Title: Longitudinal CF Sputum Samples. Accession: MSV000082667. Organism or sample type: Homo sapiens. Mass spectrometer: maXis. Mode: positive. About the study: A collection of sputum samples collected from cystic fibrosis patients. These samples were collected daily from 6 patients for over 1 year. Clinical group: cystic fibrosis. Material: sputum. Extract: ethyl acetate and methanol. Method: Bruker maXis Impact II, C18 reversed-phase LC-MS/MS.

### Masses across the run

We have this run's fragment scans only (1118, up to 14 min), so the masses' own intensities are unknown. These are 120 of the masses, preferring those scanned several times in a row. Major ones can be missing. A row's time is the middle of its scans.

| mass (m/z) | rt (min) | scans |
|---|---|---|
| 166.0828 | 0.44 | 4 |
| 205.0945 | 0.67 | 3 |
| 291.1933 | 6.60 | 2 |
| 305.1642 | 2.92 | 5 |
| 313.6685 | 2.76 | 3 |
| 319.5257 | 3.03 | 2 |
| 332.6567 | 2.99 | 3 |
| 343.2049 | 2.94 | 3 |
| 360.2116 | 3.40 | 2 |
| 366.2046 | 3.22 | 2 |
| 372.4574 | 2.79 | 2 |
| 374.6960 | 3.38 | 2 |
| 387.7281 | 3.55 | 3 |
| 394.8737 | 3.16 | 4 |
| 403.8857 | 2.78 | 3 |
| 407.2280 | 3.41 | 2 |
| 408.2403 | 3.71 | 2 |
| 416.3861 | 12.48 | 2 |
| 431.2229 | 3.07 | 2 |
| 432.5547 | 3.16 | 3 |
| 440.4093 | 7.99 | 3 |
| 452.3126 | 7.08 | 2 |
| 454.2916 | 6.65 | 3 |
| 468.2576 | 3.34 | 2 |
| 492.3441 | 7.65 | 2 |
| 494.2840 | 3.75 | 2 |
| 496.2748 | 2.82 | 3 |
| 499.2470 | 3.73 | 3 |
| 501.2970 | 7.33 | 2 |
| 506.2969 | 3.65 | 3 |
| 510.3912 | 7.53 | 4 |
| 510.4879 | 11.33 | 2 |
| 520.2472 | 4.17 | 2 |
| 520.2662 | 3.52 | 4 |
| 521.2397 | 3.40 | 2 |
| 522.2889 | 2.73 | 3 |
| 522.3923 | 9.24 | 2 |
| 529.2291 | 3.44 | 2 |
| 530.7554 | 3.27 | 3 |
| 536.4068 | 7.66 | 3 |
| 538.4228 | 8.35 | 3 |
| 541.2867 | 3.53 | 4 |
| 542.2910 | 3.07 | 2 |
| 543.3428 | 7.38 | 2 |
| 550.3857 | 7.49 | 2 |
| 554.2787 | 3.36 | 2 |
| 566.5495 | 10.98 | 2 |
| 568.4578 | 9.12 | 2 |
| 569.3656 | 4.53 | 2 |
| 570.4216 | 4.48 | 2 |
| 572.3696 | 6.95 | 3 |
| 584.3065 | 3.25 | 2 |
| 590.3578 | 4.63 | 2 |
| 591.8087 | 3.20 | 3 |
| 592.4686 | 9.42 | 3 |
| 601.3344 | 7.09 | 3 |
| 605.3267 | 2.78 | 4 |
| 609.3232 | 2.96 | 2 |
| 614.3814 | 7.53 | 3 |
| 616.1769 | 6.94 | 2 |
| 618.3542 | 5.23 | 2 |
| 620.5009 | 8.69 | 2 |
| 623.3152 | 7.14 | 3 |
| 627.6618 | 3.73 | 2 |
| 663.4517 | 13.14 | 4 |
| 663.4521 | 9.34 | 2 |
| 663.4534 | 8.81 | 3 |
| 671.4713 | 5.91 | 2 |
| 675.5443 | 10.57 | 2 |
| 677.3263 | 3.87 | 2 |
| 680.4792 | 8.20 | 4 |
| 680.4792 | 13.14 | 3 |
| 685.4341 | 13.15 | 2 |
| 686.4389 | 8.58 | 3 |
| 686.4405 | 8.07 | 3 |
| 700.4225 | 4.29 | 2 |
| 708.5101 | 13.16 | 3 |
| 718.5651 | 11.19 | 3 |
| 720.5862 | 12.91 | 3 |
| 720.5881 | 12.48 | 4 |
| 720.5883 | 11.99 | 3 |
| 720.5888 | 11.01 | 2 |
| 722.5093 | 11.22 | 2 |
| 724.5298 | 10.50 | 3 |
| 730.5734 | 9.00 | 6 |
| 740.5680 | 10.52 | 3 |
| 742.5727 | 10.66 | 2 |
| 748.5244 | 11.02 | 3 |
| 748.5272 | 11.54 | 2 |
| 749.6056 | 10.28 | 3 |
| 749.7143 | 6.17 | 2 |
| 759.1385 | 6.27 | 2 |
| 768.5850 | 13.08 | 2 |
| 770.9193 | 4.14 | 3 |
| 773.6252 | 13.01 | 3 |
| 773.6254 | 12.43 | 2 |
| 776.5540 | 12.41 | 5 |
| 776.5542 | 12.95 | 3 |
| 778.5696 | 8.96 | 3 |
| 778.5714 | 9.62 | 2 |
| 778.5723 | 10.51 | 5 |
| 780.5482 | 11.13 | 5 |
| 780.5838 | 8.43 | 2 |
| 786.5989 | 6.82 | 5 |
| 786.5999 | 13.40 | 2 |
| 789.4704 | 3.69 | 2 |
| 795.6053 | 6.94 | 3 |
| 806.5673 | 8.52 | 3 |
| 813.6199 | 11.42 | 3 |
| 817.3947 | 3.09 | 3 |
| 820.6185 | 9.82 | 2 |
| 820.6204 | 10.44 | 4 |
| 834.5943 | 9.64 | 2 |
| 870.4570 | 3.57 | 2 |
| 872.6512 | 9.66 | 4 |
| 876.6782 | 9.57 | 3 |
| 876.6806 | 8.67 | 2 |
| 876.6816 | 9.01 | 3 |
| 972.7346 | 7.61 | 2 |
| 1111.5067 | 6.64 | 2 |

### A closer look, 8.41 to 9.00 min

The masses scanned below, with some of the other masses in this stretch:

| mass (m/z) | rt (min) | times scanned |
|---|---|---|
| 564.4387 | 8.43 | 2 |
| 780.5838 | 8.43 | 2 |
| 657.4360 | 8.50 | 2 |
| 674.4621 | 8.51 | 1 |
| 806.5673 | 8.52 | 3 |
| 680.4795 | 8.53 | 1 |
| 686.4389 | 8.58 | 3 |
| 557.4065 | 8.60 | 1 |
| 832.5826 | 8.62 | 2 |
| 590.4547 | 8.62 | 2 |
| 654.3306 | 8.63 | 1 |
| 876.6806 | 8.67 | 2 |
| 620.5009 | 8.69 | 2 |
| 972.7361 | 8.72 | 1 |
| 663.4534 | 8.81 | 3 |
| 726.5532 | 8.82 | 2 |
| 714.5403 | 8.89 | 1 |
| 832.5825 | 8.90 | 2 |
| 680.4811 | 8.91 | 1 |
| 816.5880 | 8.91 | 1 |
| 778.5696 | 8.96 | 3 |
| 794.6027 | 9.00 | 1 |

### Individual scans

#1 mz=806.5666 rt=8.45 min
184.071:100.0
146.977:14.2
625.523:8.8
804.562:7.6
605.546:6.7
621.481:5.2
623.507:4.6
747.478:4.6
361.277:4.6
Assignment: Ion formula C46H81NO8P+; adduct and structure open.

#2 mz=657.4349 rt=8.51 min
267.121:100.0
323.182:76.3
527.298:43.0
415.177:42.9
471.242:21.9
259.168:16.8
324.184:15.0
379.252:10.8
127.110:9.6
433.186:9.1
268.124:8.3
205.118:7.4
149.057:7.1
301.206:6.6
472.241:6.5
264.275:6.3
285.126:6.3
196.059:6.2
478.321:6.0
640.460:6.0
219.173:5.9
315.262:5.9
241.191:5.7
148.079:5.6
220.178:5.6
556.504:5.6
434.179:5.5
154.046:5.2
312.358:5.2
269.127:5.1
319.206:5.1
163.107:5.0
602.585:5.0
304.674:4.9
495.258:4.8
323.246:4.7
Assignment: Tentatively CC(C)(C)c1cc(CCC(=O)OCC(CO)(CO)COC(=O)CCc2cc(C(C)(C)C)c(O)c(C(C)(C)C)c2)cc(C(C)(C)C)c1O (C39H60O8, [M+H]+). Confidence 0.61. Likely class: Benzene and substituted derivatives.
Fragment ions:
- 527.298 = C31H43O7+
- 433.186 = C23H29O8+
- 415.177 = C23H27O7+
- 323.182 = C18H27O5+
- 319.206 = C23H27O+
- 285.126 = C21H17O+
- 267.121 = C14H19O5+
- 259.168 = C17H23O2+
- 219.173 = C15H23O+
Candidates for C39H60O8 [M+H]+, with the chance of each:
- CC(C)(C)c1cc(CCC(=O)OCC(CO)(CO)COC(=O)CCc2cc(C(C)(C)C)c(O)c(C(C)(C)C)c2)cc(C(C)(C)C)c1O (0.61)
- CC(C)(C)c1cc(CCC(=O)OCC(C)(COC(=O)CCc2cc(C(C)(C)C)c(O)c(C(C)(C)C)c2)C(O)O)cc(C(C)(C)C)c1O (0.07)
- something else (0.32)

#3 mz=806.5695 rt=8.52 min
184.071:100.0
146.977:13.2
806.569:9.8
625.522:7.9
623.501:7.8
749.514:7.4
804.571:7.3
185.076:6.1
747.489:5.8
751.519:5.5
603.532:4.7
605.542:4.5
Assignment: Ion formula C46H81NO8P+; adduct and structure open.

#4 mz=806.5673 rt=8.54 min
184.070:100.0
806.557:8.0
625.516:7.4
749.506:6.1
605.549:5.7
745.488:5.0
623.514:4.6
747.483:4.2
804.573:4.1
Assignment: Ion formula C46H81NO8P+; adduct and structure open.

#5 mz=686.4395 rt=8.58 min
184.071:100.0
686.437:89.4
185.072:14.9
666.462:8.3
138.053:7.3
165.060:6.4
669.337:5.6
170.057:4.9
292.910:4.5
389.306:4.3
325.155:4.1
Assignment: A weak lead: PS 30:2, C36H66NO10P, [M+H-H2O]+. Confidence 0.58.
Fragment ions:
- 686.437 = C36H65NO9P+ precursor
- 389.306 = C25H41O3+
- 170.057 = C4H13NO4P+

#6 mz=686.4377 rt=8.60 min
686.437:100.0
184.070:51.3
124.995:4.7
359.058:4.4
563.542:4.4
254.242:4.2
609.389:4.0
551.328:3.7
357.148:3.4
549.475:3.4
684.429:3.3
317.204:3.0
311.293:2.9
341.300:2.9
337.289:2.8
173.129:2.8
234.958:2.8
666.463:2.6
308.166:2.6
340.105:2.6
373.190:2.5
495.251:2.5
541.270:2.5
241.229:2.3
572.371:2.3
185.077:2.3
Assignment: Ion formula probably C36H65NO9P+.

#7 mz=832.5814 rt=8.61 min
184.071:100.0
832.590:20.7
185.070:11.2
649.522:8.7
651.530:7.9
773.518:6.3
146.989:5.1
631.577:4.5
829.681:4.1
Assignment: Ion formula probably C48H83NO8P+. Confidence 0.75.
Fragment ions:
- 832.590 = C48H83NO8P+ precursor
- 649.522 = C43H69O4+

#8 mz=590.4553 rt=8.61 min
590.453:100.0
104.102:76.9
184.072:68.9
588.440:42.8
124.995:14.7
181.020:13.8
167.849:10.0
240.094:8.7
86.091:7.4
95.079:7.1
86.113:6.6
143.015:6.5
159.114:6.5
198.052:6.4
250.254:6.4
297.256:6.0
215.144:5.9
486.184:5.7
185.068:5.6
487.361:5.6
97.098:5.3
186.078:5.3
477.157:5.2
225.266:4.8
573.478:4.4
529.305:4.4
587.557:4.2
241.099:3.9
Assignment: Ion formula C32H65NO6P+; adduct and structure open. This scan alone may not settle the call.

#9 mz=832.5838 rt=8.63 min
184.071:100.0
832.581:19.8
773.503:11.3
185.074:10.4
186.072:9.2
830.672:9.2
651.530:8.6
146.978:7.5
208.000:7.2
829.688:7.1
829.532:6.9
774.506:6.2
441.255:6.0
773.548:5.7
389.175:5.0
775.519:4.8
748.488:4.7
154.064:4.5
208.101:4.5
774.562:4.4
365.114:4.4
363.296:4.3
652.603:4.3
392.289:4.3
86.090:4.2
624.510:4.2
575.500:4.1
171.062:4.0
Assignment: Ion formula probably C48H83NO8P+.

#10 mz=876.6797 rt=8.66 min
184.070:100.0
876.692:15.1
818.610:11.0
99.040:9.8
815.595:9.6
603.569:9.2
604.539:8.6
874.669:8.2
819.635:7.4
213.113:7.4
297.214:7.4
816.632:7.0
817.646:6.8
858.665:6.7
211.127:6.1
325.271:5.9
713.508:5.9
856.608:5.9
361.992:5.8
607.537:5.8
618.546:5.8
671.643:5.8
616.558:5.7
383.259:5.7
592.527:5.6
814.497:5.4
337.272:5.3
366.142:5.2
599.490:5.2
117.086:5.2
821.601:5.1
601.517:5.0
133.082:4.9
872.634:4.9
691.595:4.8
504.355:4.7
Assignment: Ion formula probably C52H95NO7P+.

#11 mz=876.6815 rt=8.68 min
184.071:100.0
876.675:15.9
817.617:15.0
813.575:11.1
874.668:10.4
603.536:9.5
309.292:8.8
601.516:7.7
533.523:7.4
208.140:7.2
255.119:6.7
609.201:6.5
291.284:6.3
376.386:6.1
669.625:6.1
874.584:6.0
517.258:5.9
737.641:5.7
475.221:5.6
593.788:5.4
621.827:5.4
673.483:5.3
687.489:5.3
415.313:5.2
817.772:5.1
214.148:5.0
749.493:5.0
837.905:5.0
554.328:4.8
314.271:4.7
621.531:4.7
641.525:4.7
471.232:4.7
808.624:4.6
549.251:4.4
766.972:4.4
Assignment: Ion formula probably C52H95NO7P+.

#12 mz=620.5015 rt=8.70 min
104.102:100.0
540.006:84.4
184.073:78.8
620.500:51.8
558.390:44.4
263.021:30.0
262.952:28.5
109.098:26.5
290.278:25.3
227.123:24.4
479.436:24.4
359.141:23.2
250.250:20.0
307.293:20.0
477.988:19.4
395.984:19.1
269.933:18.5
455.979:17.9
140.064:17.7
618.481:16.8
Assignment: Ion formula probably C34H71NO6P+. Some main peaks are unassigned, so the spectrum may be mixed.

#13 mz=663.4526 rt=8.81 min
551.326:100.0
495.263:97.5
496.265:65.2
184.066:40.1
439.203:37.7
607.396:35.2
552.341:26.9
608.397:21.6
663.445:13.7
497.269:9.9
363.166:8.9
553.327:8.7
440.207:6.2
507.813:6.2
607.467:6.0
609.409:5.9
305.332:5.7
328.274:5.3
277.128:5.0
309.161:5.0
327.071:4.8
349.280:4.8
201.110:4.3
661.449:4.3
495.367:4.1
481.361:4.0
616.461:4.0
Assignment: Likely Tris(2,4-di-tert-butylphenyl)phosphate, CC(C)(C)c1ccc(OP(=O)(Oc2ccc(C(C)(C)C)cc2C(C)(C)C)Oc2ccc(C(C)(C)C)cc2C(C)(C)C)c(C(C)(C)C)c1 or a close isomer (C42H63O4P, [M+H]+). Confidence 0.72. Likely class: Organic phosphoric acids and derivatives.
Fragment ions:
- 663.445 = C42H64O4P+ precursor
- 609.409 = C38H58O4P+
- 551.326 = C34H48O4P+
- 495.263 = C30H40O4P+
- 439.203 = C26H32O4P+
Candidates for C42H63O4P [M+H]+, with the chance of each:
- Tris(2,4-di-tert-butylphenyl)phosphate, CC(C)(C)c1ccc(OP(=O)(Oc2ccc(C(C)(C)C)cc2C(C)(C)C)Oc2ccc(C(C)(C)C)cc2C(C)(C)C)c(C(C)(C)C)c1 (0.40)
- something else (0.60)

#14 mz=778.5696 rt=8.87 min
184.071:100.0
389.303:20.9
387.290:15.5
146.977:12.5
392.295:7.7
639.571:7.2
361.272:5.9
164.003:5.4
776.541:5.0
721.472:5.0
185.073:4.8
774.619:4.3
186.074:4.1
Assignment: Ion formula C45H81NO7P+; adduct and structure open. This scan alone may not settle the call.

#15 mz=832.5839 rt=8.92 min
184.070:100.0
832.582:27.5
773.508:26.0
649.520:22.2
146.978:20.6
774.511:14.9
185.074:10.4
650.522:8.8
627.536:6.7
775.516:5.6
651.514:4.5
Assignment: Ion formula probably C46H84NNaO8P+. Confidence 0.61. Likely class: Glycerophospholipids.
Fragment ions:
- 832.582 = C46H84NNaO8P+ precursor
- 773.508 = C43H75NaO8P+

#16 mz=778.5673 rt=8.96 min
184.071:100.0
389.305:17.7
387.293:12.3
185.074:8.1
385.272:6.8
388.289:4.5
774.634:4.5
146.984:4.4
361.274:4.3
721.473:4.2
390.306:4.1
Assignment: Likely formula C45H80NO7P ([M+H]+, ion C45H81NO7P+). Confidence 0.92.
Fragment ions:
- 389.305 = C25H41O3+
- 361.274 = C23H37O3+
- 146.984 = C4H4O4P+

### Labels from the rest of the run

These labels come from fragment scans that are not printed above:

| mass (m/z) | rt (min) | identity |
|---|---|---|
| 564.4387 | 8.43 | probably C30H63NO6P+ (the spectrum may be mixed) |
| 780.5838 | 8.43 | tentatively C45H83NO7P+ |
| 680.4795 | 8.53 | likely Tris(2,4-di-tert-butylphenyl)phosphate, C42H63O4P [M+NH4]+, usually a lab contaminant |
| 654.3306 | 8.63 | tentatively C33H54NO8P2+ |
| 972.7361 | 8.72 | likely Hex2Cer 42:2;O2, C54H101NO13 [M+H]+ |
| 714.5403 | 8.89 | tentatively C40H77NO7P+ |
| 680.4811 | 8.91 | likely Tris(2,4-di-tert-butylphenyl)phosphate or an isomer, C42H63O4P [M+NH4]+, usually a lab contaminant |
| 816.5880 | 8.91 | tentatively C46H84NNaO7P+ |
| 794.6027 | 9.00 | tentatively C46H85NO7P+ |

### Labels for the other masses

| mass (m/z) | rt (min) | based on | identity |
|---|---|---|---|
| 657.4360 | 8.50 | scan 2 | tentatively CC(C)(C)c1cc(CCC(=O)OCC(CO)(CO)COC(=O)CCc2cc(C(C)(C)C)c(O)c(C(C)(C)C)c2)cc(C(C)(C)C)c1O, C39H60O8 [M+H]+, usually a lab contaminant |
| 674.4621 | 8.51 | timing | probably [M+NH4]+ of the molecule that gives 657.4360 (C39H60O8), usually a lab contaminant |
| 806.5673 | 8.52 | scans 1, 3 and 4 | probably C46H81NO8P+ |
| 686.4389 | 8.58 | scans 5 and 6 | tentatively PS 30:2, C36H66NO10P [M+H-H2O]+ |
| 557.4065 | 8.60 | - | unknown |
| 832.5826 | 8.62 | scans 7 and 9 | tentatively C48H83NO8P+ |
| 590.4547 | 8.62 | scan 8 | probably C32H65NO6P+ |
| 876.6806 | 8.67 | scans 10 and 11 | tentatively C52H95NO7P+ |
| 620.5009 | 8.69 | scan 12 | tentatively C34H71NO6P+ (the spectrum may be mixed) |
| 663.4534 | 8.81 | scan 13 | likely Tris(2,4-di-tert-butylphenyl)phosphate or an isomer, C42H63O4P [M+H]+, usually a lab contaminant |
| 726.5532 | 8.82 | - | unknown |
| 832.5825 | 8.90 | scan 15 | tentatively C46H84NNaO8P+ |
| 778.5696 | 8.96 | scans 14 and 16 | probably C45H80NO7P [M+H]+ |

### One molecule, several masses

- At 8.50 min, 2 masses probably come from one molecule, tentatively CC(C)(C)c1cc(CCC(=O)OCC(CO)(CO)COC(=O)CCc2cc(C(C)(C)C)c(O)c(C(C)(C)C)c2)cc(C(C)(C)C)c1O (C39H60O8), usually a lab contaminant: 657.4360 [M+H]+ and 674.4621 [M+NH4]+.